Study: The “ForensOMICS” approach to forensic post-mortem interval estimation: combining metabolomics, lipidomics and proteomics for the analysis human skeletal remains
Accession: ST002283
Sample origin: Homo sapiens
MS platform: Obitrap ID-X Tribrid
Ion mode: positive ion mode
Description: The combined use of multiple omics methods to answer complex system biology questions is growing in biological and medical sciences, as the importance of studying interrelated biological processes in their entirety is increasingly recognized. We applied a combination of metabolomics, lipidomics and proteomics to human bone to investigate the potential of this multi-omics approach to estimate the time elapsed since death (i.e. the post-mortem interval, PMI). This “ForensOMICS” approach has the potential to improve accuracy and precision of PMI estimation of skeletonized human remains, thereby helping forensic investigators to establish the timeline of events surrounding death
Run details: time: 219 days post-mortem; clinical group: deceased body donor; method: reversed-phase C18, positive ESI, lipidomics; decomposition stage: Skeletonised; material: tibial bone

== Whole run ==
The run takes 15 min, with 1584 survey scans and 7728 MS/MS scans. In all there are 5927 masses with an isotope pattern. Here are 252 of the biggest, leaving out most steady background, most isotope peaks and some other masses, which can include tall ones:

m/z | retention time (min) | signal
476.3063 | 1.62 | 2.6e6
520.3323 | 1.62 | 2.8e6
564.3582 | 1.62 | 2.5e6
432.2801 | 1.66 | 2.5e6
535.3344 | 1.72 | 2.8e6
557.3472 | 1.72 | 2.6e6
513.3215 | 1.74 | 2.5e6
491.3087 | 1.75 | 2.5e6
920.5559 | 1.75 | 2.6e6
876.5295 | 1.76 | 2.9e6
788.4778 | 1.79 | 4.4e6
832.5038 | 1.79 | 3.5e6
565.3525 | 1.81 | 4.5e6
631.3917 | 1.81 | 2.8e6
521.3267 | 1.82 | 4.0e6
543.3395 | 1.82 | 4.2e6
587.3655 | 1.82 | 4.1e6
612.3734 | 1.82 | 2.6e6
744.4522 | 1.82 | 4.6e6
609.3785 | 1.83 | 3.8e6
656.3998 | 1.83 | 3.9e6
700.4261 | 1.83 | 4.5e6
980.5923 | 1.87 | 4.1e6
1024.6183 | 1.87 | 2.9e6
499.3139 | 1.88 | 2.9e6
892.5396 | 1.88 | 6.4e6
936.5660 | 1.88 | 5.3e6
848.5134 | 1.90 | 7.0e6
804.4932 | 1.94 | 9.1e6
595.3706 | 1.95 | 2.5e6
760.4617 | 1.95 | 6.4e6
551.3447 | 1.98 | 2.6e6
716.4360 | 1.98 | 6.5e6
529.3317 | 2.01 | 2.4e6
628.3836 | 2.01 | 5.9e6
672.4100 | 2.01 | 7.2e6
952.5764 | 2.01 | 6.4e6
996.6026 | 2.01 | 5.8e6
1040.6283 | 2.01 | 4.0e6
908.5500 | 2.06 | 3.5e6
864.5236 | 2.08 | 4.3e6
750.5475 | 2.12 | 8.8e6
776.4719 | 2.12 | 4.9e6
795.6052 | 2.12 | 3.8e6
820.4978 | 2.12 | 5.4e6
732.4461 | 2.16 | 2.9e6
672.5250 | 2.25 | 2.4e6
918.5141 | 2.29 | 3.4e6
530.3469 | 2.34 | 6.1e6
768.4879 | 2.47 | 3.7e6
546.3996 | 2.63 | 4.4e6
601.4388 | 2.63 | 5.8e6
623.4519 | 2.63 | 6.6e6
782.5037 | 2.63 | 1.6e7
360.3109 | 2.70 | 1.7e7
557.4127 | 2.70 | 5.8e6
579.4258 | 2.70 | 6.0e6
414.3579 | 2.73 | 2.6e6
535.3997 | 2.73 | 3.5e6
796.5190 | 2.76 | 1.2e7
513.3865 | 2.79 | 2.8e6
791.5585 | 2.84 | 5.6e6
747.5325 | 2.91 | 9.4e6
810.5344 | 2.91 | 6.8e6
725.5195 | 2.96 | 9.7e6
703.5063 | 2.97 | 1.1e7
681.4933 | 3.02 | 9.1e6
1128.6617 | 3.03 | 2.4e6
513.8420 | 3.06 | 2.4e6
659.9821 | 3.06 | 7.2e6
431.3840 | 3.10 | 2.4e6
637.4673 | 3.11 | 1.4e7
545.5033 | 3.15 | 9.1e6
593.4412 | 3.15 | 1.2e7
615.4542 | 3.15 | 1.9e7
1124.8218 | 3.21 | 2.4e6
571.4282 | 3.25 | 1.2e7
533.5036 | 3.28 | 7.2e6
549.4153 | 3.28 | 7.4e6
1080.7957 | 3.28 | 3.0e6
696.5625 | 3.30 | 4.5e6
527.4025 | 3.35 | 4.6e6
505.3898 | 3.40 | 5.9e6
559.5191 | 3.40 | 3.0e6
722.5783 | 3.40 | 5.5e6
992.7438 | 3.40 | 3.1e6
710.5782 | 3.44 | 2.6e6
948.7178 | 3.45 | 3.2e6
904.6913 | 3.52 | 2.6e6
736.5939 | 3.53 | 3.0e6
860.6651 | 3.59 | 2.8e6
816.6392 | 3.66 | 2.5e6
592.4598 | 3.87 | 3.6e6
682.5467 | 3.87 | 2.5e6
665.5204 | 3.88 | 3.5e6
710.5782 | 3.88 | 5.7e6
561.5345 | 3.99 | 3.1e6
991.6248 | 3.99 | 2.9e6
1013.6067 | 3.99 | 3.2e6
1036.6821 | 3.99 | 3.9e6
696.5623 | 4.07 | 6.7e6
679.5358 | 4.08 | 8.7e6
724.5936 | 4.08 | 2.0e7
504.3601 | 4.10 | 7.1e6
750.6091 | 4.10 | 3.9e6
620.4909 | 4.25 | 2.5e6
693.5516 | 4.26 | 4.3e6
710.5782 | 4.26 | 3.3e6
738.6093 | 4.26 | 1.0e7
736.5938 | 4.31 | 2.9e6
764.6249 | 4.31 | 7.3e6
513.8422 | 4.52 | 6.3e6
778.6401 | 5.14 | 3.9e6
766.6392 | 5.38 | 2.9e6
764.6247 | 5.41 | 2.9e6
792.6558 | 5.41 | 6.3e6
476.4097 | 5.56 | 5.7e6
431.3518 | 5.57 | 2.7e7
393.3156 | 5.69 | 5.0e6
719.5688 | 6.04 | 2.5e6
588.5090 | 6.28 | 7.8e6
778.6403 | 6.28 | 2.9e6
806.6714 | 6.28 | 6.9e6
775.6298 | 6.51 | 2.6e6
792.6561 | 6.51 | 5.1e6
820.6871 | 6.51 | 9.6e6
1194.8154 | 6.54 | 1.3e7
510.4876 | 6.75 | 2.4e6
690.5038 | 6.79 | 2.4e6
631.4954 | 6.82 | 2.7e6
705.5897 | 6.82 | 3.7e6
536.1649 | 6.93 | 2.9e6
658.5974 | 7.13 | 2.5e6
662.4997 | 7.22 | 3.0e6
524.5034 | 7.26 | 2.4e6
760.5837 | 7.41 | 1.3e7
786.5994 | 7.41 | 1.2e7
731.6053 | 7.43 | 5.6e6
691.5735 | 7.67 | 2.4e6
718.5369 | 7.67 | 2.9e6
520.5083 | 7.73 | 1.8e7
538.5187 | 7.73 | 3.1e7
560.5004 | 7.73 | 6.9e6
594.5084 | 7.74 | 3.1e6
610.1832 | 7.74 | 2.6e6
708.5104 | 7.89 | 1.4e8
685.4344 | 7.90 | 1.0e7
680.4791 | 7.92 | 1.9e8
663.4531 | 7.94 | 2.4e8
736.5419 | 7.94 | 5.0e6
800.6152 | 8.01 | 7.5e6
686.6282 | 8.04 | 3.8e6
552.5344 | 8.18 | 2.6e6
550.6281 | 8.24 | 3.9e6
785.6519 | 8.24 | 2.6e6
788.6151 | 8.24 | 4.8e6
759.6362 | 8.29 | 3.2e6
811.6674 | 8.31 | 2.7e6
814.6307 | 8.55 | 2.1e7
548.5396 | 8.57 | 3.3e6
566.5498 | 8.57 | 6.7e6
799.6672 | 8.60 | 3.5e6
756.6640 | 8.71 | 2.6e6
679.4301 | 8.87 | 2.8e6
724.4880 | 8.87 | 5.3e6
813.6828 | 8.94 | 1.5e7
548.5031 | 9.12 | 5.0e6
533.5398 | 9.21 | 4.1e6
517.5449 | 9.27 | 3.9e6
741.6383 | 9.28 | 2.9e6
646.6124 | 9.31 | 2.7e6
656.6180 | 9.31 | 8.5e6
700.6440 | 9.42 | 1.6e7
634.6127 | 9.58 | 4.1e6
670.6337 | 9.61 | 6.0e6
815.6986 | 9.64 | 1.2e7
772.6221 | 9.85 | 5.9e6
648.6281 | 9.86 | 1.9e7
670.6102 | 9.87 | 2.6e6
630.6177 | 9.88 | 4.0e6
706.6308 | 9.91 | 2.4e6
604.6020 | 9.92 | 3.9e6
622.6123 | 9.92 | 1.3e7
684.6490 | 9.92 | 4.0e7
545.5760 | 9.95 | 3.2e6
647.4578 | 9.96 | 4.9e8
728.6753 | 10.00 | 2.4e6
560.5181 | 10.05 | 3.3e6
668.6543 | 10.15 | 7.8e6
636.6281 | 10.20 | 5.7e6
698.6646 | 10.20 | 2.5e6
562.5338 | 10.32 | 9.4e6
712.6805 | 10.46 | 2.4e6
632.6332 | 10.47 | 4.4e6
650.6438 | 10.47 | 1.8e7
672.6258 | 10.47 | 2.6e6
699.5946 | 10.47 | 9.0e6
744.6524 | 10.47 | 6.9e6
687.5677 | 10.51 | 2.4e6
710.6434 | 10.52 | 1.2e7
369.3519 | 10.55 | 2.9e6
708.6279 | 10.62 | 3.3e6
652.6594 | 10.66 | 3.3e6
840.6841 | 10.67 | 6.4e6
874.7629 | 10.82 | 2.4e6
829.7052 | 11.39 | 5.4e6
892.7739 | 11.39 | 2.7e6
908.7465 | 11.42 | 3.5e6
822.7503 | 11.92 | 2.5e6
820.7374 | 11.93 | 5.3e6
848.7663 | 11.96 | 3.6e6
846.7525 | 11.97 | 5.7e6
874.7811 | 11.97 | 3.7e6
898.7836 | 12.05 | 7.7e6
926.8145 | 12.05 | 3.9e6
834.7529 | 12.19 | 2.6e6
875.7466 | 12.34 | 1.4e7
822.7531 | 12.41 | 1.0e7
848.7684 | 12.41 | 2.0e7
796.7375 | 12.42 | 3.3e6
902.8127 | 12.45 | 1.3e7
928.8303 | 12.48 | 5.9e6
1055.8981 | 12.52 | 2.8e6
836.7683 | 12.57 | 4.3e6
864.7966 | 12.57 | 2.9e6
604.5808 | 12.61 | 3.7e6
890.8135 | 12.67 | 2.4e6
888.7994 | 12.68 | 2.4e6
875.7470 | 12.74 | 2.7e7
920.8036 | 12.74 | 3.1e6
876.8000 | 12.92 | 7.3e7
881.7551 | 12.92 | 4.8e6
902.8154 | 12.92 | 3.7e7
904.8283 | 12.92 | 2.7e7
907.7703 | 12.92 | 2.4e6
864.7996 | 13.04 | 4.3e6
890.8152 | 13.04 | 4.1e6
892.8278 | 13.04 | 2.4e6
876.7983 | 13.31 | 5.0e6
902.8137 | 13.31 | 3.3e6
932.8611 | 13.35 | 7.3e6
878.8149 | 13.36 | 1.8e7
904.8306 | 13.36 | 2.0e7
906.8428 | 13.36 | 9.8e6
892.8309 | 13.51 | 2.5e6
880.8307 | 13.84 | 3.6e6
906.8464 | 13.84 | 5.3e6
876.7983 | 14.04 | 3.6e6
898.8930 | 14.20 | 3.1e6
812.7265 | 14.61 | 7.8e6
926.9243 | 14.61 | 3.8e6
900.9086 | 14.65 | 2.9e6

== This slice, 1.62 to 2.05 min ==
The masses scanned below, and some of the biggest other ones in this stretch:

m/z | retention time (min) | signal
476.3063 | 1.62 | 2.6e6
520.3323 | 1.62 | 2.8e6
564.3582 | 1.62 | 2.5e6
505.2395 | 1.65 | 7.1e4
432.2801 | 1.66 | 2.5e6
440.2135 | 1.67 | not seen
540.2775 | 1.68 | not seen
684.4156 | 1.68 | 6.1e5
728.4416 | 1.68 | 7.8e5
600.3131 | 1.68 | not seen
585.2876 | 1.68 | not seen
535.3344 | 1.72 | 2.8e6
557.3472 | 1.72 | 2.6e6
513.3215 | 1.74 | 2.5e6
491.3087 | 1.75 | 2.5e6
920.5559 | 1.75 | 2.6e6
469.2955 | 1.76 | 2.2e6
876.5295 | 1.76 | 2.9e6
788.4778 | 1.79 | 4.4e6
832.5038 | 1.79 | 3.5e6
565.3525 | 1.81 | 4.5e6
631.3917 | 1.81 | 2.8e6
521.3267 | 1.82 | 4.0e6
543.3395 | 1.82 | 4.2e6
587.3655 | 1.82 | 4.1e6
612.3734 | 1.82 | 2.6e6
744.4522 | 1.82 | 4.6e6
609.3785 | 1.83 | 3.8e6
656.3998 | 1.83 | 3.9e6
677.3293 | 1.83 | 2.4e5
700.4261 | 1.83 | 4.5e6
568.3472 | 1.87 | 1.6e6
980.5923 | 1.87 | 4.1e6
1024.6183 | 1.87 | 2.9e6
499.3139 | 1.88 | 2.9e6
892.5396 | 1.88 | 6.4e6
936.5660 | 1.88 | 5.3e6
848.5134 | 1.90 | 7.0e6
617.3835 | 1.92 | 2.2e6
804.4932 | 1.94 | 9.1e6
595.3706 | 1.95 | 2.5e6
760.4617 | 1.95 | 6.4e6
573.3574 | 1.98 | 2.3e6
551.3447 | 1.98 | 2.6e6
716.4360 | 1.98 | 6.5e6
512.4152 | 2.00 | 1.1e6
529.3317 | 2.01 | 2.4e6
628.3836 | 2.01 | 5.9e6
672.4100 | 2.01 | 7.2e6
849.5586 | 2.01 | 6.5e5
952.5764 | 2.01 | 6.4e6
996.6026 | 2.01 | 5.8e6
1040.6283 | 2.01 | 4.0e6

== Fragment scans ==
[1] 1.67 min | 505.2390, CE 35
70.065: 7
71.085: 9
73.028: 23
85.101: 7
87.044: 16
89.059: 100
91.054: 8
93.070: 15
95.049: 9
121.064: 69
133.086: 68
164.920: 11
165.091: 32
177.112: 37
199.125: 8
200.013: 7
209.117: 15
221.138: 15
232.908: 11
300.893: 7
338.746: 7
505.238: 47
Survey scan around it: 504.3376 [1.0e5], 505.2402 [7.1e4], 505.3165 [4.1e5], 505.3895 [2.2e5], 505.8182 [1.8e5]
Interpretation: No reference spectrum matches. Candidate ion formulas, none certain: C22H37N2O11+, score 0.26; C23H41N2O6S2+, score 0.24. By mass alone: 121.064 C8H9O+, 95.049 C6H7O+, 93.070 C7H9+, 91.054 C7H7+, 89.059 C4H9O2+, 87.044 C4H7O2+, 85.101 C6H13+, 73.028 C3H5O2+, 71.085 C5H11+, 70.065 C4H8N+. Often a marker: 89.059 (polyethylene glycol unit); isomers are possible. The spectrum may be mixed.

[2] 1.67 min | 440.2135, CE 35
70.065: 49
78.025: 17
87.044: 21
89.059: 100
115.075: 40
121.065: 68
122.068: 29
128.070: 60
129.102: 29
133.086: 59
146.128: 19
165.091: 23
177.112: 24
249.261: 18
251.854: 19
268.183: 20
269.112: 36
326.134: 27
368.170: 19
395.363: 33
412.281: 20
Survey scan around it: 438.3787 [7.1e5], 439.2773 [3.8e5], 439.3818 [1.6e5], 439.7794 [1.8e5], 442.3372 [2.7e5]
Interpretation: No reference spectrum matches. Candidate ion formulas, none certain: C19H30N5O7+, score 0.16. By mass alone: 165.091 C10H13O2+, 146.128 C6H16N3O+, 129.102 C6H13N2O+, 128.070 C6H10NO2+, 121.065 C8H9O+, 115.075 C6H11O2+, 89.059 C4H9O2+, 87.044 C4H7O2+, 70.065 C4H8N+. Often a marker: 89.059 (polyethylene glycol unit), 70.065 (proline immonium); isomers are possible.

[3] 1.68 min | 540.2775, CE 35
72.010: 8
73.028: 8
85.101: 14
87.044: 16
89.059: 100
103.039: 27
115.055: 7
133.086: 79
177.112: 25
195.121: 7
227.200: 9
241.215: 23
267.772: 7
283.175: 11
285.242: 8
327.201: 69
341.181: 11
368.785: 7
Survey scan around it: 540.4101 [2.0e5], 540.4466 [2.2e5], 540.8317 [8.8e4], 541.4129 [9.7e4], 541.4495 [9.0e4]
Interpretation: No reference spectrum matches. Candidate ion formulas, none certain: C27H42NO10+, score 0.15. By mass alone: 103.039 C4H7O3+, 89.059 C4H9O2+, 87.044 C4H7O2+, 85.101 C6H13+, 73.028 C3H5O2+. Often a marker: 89.059 (polyethylene glycol unit); isomers are possible.

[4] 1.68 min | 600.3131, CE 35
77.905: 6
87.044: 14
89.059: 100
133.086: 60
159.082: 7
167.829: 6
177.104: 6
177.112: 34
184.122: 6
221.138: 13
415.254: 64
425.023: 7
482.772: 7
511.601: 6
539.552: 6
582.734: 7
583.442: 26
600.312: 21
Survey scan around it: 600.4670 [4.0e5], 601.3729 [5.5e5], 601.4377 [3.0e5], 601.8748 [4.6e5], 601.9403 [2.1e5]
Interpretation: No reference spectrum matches. Candidate ion formulas, none certain: C31H47NNaO9+, score 0.44. By mass alone: 89.059 C4H9O2+, 87.044 C4H7O2+. Often a marker: 89.059 (polyethylene glycol unit); isomers are possible.

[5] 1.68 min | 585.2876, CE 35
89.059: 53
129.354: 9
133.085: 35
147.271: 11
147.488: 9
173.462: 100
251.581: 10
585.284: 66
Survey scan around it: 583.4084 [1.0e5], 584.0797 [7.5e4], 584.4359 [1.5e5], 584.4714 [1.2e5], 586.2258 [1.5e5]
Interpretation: Best ion formula, uncertain: C24H50KO13+. This scan alone may not settle the call.

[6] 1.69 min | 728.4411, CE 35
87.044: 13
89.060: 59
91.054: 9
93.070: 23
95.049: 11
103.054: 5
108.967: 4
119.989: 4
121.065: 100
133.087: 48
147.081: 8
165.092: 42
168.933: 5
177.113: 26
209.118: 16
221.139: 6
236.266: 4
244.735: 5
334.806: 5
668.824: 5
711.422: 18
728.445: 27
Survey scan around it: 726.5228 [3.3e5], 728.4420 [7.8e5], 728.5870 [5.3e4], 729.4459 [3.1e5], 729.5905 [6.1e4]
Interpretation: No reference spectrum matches. No confident formula. By mass alone: 103.054 C8H7+, 95.049 C6H7O+, 91.054 C7H7+, 89.060 C4H9O2+, 87.044 C4H7O2+. Often a marker: 89.060 (polyethylene glycol unit); isomers are possible.

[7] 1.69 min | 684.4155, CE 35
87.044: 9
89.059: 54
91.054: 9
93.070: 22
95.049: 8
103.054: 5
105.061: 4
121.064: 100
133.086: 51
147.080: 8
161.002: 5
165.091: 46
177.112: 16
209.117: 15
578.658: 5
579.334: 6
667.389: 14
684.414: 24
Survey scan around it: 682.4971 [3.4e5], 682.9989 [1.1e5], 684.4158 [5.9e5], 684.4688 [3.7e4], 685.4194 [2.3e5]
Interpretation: Tentatively OCCOCCOCCOCCOCCOCCOCCOCCOCCOCCOCCOCCOCCOc1ccccc1 (C32H58O14, [M+NH4]+). Confidence 0.59.
Structure candidates for C32H58O14 [M+NH4]+, most likely first:
- OCCOCCOCCOCCOCCOCCOCCOCCOCCOCCOCCOCCOCCOc1ccccc1 (0.59)
- something else (0.41)
Peaks:
- 684.414 C32H62NO14+ precursor
- 667.389 C32H59O14+ (loss of NH3)
- 579.334 C28H51O12+ (loss of C4H11NO2)
- 209.117 C12H17O3+
- 177.112 C8H17O4+
- 165.091 C10H13O2+
- 147.080 C10H11O+
- 121.064 C8H9O+
- 103.054 C8H7+
- 95.049 C6H7O+
- 93.070 C7H9+
- 91.054 C7H7+
- 89.059 C4H9O2+
- 87.044 C4H7O2+

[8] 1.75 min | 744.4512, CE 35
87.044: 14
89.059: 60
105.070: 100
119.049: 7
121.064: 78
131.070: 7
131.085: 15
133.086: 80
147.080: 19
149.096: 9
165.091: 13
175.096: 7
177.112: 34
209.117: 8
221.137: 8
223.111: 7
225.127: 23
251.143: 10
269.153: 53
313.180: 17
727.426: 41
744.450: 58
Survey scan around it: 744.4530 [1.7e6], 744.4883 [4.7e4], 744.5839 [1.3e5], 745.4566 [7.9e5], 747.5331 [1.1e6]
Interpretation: C38H66NO13+; most likely C38H62O13 as [M+NH4]+. No structure assigned. Confidence 0.89.
Peaks:
- 744.450 C38H66NO13+ precursor
- 727.426 C38H63O13+ (loss of NH3)
- 313.180 C20H25O3+
- 269.153 C18H21O2+
- 251.143 C18H19O+
- 225.127 C16H17O+
- 223.111 C16H15O+
- 221.137 C10H21O5+
- 209.117 C12H17O3+
- 177.112 C8H17O4+
- 175.096 C8H15O4+
- 165.091 C10H13O2+
- 149.096 C10H13O+
- 147.080 C10H11O+
- 131.085 C10H11+
- 131.070 C6H11O3+
- 121.064 C8H9O+
- 119.049 C8H7O+
- 105.070 C8H9+
- 89.059 C4H9O2+
- 87.044 C4H7O2+

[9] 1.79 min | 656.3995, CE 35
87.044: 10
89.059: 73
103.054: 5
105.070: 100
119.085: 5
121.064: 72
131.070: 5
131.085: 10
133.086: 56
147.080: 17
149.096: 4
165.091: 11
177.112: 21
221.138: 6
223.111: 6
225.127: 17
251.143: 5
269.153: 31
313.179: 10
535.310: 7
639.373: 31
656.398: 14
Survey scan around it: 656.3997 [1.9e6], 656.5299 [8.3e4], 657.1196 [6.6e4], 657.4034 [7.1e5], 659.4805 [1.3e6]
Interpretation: C34H58NO11+; most likely C34H54O11 as [M+NH4]+. No structure assigned. Confidence 0.97.
Structure candidates for C34H54O11 [M+NH4]+, most likely first:
- CC(c1ccccc1)c1ccc(OCCOCCOCCOCCOCCOCCOCCOCCOCCOCCO)cc1 (in silico) (0.08)
- CC(c1ccccc1)c1ccccc1OCCOCCOCCOCCOCCOCCOCCOCCOCCOCCO (in silico) (0.03)
- something else (0.89)
Peaks:
- 656.398 C34H58NO11+ precursor
- 639.373 C34H55O11+ (loss of NH3)
- 535.310 C26H47O11+ (loss of C8H11N)
- 313.179 C20H25O3+
- 269.153 C18H21O2+
- 251.143 C18H19O+
- 225.127 C16H17O+
- 223.111 C16H15O+
- 221.138 C10H21O5+
- 177.112 C8H17O4+
- 165.091 C10H13O2+
- 149.096 C10H13O+
- 147.080 C10H11O+
- 131.085 C10H11+
- 131.070 C6H11O3+
- 121.064 C8H9O+
- 119.085 C9H11+
- 105.070 C8H9+
- 103.054 C8H7+
- 89.059 C4H9O2+
- 87.044 C4H7O2+

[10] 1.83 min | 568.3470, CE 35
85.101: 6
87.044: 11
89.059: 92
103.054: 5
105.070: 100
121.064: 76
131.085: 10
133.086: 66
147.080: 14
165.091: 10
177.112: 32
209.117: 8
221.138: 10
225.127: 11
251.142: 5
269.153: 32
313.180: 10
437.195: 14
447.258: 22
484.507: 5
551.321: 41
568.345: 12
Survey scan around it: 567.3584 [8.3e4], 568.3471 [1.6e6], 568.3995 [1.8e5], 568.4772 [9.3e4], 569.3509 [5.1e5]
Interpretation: C30H50NO9+; most likely C30H46O9 as [M+NH4]+. No structure assigned. Confidence 0.87.
Structure candidates for C30H46O9 [M+NH4]+, most likely first:
- CC(c1ccccc1)c1ccc(OCCOCCOCCOCCOCCOCCOCCOCCO)cc1 (in silico) (0.10)
- something else (0.90)
Peaks:
- 568.345 C30H50NO9+ precursor
- 551.321 C30H47O9+ (loss of NH3)
- 447.258 C22H39O9+ (loss of C8H11N)
- 269.153 C18H21O2+
- 251.142 C18H19O+
- 225.127 C16H17O+
- 221.138 C10H21O5+
- 209.117 C12H17O3+
- 177.112 C8H17O4+
- 165.091 C10H13O2+
- 147.080 C10H11O+
- 131.085 C10H11+
- 121.064 C8H9O+
- 105.070 C8H9+
- 103.054 C8H7+
- 89.059 C4H9O2+
- 87.044 C4H7O2+
- 85.101 C6H13+

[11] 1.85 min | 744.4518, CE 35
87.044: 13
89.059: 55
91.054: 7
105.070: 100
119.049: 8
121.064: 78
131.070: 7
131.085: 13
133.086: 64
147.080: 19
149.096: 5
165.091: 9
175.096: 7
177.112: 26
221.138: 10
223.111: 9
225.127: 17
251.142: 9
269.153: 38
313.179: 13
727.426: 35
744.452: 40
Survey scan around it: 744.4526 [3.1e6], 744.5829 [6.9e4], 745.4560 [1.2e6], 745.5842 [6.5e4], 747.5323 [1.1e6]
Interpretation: C38H66NO13+; most likely C38H62O13 as [M+NH4]+. No structure assigned. Confidence 0.89.
Peaks:
- 744.452 C38H66NO13+ precursor
- 727.426 C38H63O13+ (loss of NH3)
- 313.179 C20H25O3+
- 269.153 C18H21O2+
- 251.142 C18H19O+
- 225.127 C16H17O+
- 223.111 C16H15O+
- 221.138 C10H21O5+
- 177.112 C8H17O4+
- 175.096 C8H15O4+
- 165.091 C10H13O2+
- 149.096 C10H13O+
- 147.080 C10H11O+
- 131.085 C10H11+
- 131.070 C6H11O3+
- 121.064 C8H9O+
- 119.049 C8H7O+
- 105.070 C8H9+
- 91.054 C7H7+
- 89.059 C4H9O2+
- 87.044 C4H7O2+

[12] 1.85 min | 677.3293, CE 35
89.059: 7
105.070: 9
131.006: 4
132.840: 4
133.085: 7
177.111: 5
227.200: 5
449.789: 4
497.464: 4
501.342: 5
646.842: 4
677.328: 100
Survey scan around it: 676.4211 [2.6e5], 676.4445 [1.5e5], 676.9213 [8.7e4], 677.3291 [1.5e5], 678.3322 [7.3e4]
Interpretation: Appears at about the same time as scan 9, and together they fit one molecule, C34H54O11, as [M+NH4]+ there and [M+K]+ here. The ion is then C34H54KO11+.
Peaks:
- 677.328 C34H54KO11+ precursor
- 501.342 C27H49O8+ (loss of C7H5KO3)
- 227.200 C14H27O2+
- 177.111 C8H17O4+
- 105.070 C8H9+
- 89.059 C4H9O2+

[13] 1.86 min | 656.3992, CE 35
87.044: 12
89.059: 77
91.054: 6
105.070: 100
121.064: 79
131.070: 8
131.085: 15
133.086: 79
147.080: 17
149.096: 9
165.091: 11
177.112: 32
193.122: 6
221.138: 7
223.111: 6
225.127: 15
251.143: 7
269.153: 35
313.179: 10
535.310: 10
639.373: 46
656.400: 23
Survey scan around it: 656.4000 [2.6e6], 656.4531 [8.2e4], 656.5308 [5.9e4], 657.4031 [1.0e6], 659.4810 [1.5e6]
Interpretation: C34H58NO11+; most likely C34H54O11 as [M+NH4]+. No structure assigned. Confidence 0.97.
Structure candidates for C34H54O11 [M+NH4]+, most likely first:
- CC(c1ccccc1)c1ccc(OCCOCCOCCOCCOCCOCCOCCOCCOCCOCCO)cc1 (in silico) (0.08)
- CC(c1ccccc1)c1ccccc1OCCOCCOCCOCCOCCOCCOCCOCCOCCOCCO (in silico) (0.03)
- something else (0.89)
Peaks:
- 656.400 C34H58NO11+ precursor
- 639.373 C34H55O11+ (loss of NH3)
- 535.310 C26H47O11+ (loss of C8H11N)
- 313.179 C20H25O3+
- 269.153 C18H21O2+
- 251.143 C18H19O+
- 225.127 C16H17O+
- 223.111 C16H15O+
- 221.138 C10H21O5+
- 193.122 C12H17O2+
- 177.112 C8H17O4+
- 165.091 C10H13O2+
- 149.096 C10H13O+
- 147.080 C10H11O+
- 131.085 C10H11+
- 131.070 C6H11O3+
- 121.064 C8H9O+
- 105.070 C8H9+
- 91.054 C7H7+
- 89.059 C4H9O2+
- 87.044 C4H7O2+

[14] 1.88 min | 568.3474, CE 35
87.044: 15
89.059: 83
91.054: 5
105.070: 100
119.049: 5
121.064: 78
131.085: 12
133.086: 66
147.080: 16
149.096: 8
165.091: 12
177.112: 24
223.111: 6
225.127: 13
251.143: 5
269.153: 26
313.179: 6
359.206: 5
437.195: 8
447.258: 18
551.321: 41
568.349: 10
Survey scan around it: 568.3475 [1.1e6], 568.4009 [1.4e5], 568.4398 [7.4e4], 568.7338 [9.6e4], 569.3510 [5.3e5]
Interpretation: C30H50NO9+; most likely C30H46O9 as [M+NH4]+. No structure assigned. Confidence 0.88.
Structure candidates for C30H46O9 [M+NH4]+, most likely first:
- CC(c1ccccc1)c1ccc(OCCOCCOCCOCCOCCOCCOCCOCCO)cc1 (in silico) (0.10)
- something else (0.90)
Peaks:
- 568.349 C30H50NO9+ precursor
- 551.321 C30H47O9+ (loss of NH3)
- 447.258 C22H39O9+ (loss of C8H11N)
- 359.206 C18H31O7+
- 269.153 C18H21O2+
- 251.143 C18H19O+
- 225.127 C16H17O+
- 223.111 C16H15O+
- 177.112 C8H17O4+
- 165.091 C10H13O2+
- 149.096 C10H13O+
- 147.080 C10H11O+
- 131.085 C10H11+
- 121.064 C8H9O+
- 119.049 C8H7O+
- 105.070 C8H9+
- 91.054 C7H7+
- 89.059 C4H9O2+
- 87.044 C4H7O2+

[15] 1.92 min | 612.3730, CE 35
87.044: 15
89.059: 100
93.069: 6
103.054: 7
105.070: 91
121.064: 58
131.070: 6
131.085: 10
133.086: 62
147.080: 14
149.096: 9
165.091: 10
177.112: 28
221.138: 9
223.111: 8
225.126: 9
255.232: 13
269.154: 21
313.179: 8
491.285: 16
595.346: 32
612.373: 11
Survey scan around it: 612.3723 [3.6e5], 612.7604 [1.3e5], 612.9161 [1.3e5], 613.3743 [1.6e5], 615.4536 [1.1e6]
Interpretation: The ion is C32H54NO10+. Confidence 0.90.
Peaks:
- 612.373 C32H54NO10+ precursor
- 595.346 C32H51O10+ (loss of NH3)
- 491.285 C24H43O10+ (loss of C8H11N)
- 313.179 C20H25O3+
- 269.154 C18H21O2+
- 255.232 C16H31O2+
- 225.126 C16H17O+
- 223.111 C16H15O+
- 221.138 C10H21O5+
- 177.112 C8H17O4+
- 165.091 C10H13O2+
- 149.096 C10H13O+
- 147.080 C10H11O+
- 131.085 C10H11+
- 131.070 C6H11O3+
- 121.064 C8H9O+
- 105.070 C8H9+
- 103.054 C8H7+
- 93.069 C7H9+
- 89.059 C4H9O2+
- 87.044 C4H7O2+

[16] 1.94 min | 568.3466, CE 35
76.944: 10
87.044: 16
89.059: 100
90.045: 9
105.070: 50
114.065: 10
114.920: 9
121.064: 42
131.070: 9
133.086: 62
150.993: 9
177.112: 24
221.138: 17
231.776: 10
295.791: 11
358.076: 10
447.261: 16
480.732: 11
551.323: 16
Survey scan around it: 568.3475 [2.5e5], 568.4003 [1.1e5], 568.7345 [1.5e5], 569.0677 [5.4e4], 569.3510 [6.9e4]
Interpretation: C30H50NO9+; most likely C30H46O9 as [M+NH4]+. No structure assigned. Confidence 0.90.
Structure candidates for C30H46O9 [M+NH4]+, most likely first:
- CC(c1ccccc1)c1ccc(OCCOCCOCCOCCOCCOCCOCCOCCO)cc1 (in silico) (0.17)
- something else (0.83)
Peaks:
- 447.261 C25H37NO6+•
- 221.138 C10H21O5+
- 177.112 C8H17O4+
- 131.070 C6H11O3+
- 121.064 C8H9O+
- 105.070 C8H9+
- 89.059 C4H9O2+
- 87.044 C4H7O2+

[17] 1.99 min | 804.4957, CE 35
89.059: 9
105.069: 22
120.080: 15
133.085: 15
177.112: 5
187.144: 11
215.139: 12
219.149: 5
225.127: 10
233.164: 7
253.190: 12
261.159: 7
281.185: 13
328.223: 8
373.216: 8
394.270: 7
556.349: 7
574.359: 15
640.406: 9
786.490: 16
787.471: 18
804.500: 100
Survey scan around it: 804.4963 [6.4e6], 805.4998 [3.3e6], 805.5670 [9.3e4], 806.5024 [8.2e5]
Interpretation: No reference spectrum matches. No confident formula. By mass alone: 120.080 C8H10N+, 105.069 C8H9+, 89.059 C4H9O2+. Often a marker: 120.080 (phenylalanine immonium), 89.059 (polyethylene glycol unit); isomers are possible.

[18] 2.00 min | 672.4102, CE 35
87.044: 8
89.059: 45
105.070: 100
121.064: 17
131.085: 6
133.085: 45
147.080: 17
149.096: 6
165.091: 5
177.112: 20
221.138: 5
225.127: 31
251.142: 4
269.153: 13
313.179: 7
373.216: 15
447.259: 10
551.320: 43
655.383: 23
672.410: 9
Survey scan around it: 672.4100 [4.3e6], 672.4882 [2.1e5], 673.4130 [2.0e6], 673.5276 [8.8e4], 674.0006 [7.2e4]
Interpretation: Best ion formula, uncertain: C38H58NO9+. This scan alone may not settle the call. Confidence 0.73.
Structure candidates for C38H54O9 [M+NH4]+, most likely first:
- CC(OCCOCCOCCOCCOCCOCCOCCOCCOc1ccc(C(C)c2ccccc2)cc1)c1ccccc1 (in silico) (0.10)
- something else (0.90)
Peaks:
- 672.410 C38H58NO9+ precursor
- 655.383 C38H55O9+ (loss of NH3)
- 551.320 C30H47O9+ (loss of C8H11N)
- 447.259 C22H39O9+
- 313.179 C20H25O3+
- 269.153 C18H21O2+
- 251.142 C18H19O+
- 225.127 C16H17O+
- 165.091 C10H13O2+
- 149.096 C10H13O+
- 147.080 C10H11O+
- 131.085 C10H11+
- 121.064 C8H9O+
- 105.070 C8H9+
- 87.044 C4H7O2+

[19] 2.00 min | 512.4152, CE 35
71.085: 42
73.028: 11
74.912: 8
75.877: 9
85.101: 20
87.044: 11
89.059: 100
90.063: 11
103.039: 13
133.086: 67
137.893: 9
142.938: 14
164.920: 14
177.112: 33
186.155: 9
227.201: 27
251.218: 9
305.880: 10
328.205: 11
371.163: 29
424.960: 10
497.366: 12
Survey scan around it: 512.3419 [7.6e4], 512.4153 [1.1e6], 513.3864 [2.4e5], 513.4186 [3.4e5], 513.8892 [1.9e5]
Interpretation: [M+NH4]+ of C26H54O8; a weak lead is Dodecylheptaglycol, CCCCCCCCCCCCOCCOCCOCCOCCOCCOCCOCCO or something close to it. Confidence 0.51.
Structure candidates for C26H54O8 [M+NH4]+, most likely first:
- Dodecylheptaglycol, CCCCCCCCCCCCOCCOCCOCCOCCOCCOCCOCCO (0.46)
- something else (0.54)
Peaks:
- 227.201 C14H27O2+
- 177.112 C8H17O4+
- 103.039 C4H7O3+
- 89.059 C4H9O2+
- 87.044 C4H7O2+
- 85.101 C6H13+
- 73.028 C3H5O2+
- 71.085 C5H11+

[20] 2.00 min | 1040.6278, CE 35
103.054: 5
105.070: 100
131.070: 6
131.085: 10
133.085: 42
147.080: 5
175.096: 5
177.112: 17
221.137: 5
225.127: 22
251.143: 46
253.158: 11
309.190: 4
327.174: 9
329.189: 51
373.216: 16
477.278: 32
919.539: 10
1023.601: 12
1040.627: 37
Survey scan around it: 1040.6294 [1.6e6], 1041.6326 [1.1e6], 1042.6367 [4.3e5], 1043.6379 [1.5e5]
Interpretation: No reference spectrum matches. No confident formula. Neutral losses: NH3 to 1023.601. By mass alone: 131.085 C10H11+, 131.070 C6H11O3+, 105.070 C8H9+.

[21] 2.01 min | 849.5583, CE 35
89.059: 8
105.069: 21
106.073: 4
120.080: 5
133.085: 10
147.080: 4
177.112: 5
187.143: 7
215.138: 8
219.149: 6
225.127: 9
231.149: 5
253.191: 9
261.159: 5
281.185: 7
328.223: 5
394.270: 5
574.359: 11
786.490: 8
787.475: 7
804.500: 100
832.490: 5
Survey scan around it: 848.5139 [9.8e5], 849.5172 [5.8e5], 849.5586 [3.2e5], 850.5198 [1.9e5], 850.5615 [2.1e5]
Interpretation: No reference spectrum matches. No confident formula. Neutral losses: C2H7N to 804.500. By mass alone: 105.069 C8H9+, 89.059 C4H9O2+. The spectrum may be mixed.

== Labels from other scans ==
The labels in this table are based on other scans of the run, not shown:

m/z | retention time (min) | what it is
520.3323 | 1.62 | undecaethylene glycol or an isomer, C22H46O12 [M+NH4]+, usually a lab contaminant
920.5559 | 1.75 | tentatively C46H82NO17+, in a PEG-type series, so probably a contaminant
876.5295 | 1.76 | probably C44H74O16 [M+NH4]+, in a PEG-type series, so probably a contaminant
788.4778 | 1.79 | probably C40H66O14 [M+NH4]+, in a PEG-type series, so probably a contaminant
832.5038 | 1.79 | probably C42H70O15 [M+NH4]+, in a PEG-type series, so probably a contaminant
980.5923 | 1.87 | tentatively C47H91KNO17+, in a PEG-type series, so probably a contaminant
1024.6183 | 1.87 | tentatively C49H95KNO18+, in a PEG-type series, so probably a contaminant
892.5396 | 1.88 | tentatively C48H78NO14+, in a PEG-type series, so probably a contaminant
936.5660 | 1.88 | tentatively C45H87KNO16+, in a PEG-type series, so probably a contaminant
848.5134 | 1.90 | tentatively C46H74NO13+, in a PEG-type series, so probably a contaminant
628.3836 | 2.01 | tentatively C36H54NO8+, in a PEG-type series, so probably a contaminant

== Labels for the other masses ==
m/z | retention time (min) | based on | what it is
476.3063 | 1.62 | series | probably an ethoxylated polymer, one of a series with steps of C2H4O
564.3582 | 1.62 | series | probably an ethoxylated polymer, one of a series with steps of C2H4O
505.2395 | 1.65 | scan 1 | unknown
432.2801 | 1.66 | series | probably an ethoxylated polymer, one of a series with steps of C2H4O
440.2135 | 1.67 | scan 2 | unknown
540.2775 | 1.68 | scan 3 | unknown
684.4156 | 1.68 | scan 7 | tentatively OCCOCCOCCOCCOCCOCCOCCOCCOCCOCCOCCOCCOCCOc1ccccc1, C32H58O14 [M+NH4]+, usually a lab contaminant
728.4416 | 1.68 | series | probably an ethoxylated polymer, one of a series with steps of C2H4O
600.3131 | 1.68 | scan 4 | unknown
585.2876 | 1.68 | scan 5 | tentatively C24H50KO13+ (not in the survey scan, so doubtful)
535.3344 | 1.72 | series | probably an ethoxylated polymer, one of a series with steps of C2H4O
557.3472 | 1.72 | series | probably an ethoxylated polymer, one of a series with steps of C2H4O
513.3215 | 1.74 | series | probably an ethoxylated polymer, one of a series with steps of C2H4O
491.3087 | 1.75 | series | probably an ethoxylated polymer, one of a series with steps of C2H4O
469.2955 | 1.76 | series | probably an ethoxylated polymer, one of a series with steps of C2H4O
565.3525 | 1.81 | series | probably an ethoxylated polymer, one of a series with steps of C2H4O
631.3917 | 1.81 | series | probably an ethoxylated polymer, one of a series with steps of C2H4O
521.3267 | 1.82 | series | probably an ethoxylated polymer, one of a series with steps of C2H4O
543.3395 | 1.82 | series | probably an ethoxylated polymer, one of a series with steps of C2H4O
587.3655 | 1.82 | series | probably an ethoxylated polymer, one of a series with steps of C2H4O
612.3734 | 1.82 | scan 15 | C32H54NO10+, in a PEG-type series, so probably a contaminant
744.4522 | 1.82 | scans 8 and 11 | probably C38H62O13 [M+NH4]+, in a PEG-type series, so probably a contaminant
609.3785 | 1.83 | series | probably an ethoxylated polymer, one of a series with steps of C2H4O
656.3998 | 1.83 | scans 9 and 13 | probably C34H54O11 [M+NH4]+, in a PEG-type series, so probably a contaminant
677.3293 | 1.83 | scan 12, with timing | probably [M+K]+ of the molecule that gives 656.3998 (C34H54O11), in a PEG-type series, so probably a contaminant
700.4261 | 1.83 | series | probably an ethoxylated polymer, one of a series with steps of C2H4O
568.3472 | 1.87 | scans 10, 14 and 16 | probably C30H46O9 [M+NH4]+, in a PEG-type series, so probably a contaminant
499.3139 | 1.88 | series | probably an ethoxylated polymer, one of a series with steps of C2H4O
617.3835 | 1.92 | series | probably an ethoxylated polymer, one of a series with steps of C2H4O
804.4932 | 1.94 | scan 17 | unknown
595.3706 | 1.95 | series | probably an ethoxylated polymer, one of a series with steps of C2H4O
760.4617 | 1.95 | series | probably an ethoxylated polymer, one of a series with steps of C2H4O
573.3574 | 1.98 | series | probably an ethoxylated polymer, one of a series with steps of C2H4O
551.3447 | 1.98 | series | probably an ethoxylated polymer, one of a series with steps of C2H4O
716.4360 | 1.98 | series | probably an ethoxylated polymer, one of a series with steps of C2H4O
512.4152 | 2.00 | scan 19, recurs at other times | tentatively Dodecylheptaglycol or an isomer, C26H54O8 [M+NH4]+, usually a lab contaminant (perhaps background, or a peak's tail)
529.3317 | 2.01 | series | probably an ethoxylated polymer, one of a series with steps of C2H4O
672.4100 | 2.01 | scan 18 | tentatively C38H58NO9+, in a PEG-type series, so probably a contaminant
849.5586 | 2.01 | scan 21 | unknown
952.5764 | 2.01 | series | probably an ethoxylated polymer, one of a series with steps of C2H4O
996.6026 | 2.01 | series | probably an ethoxylated polymer, one of a series with steps of C2H4O
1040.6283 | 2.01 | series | probably an ethoxylated polymer, one of a series with steps of C2H4O

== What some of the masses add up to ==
- At 1.83 min, 2 masses probably come from one molecule, C34H54O11, in a PEG-type series, so probably a contaminant: 656.3998 [M+NH4]+ and 677.3293 [M+K]+.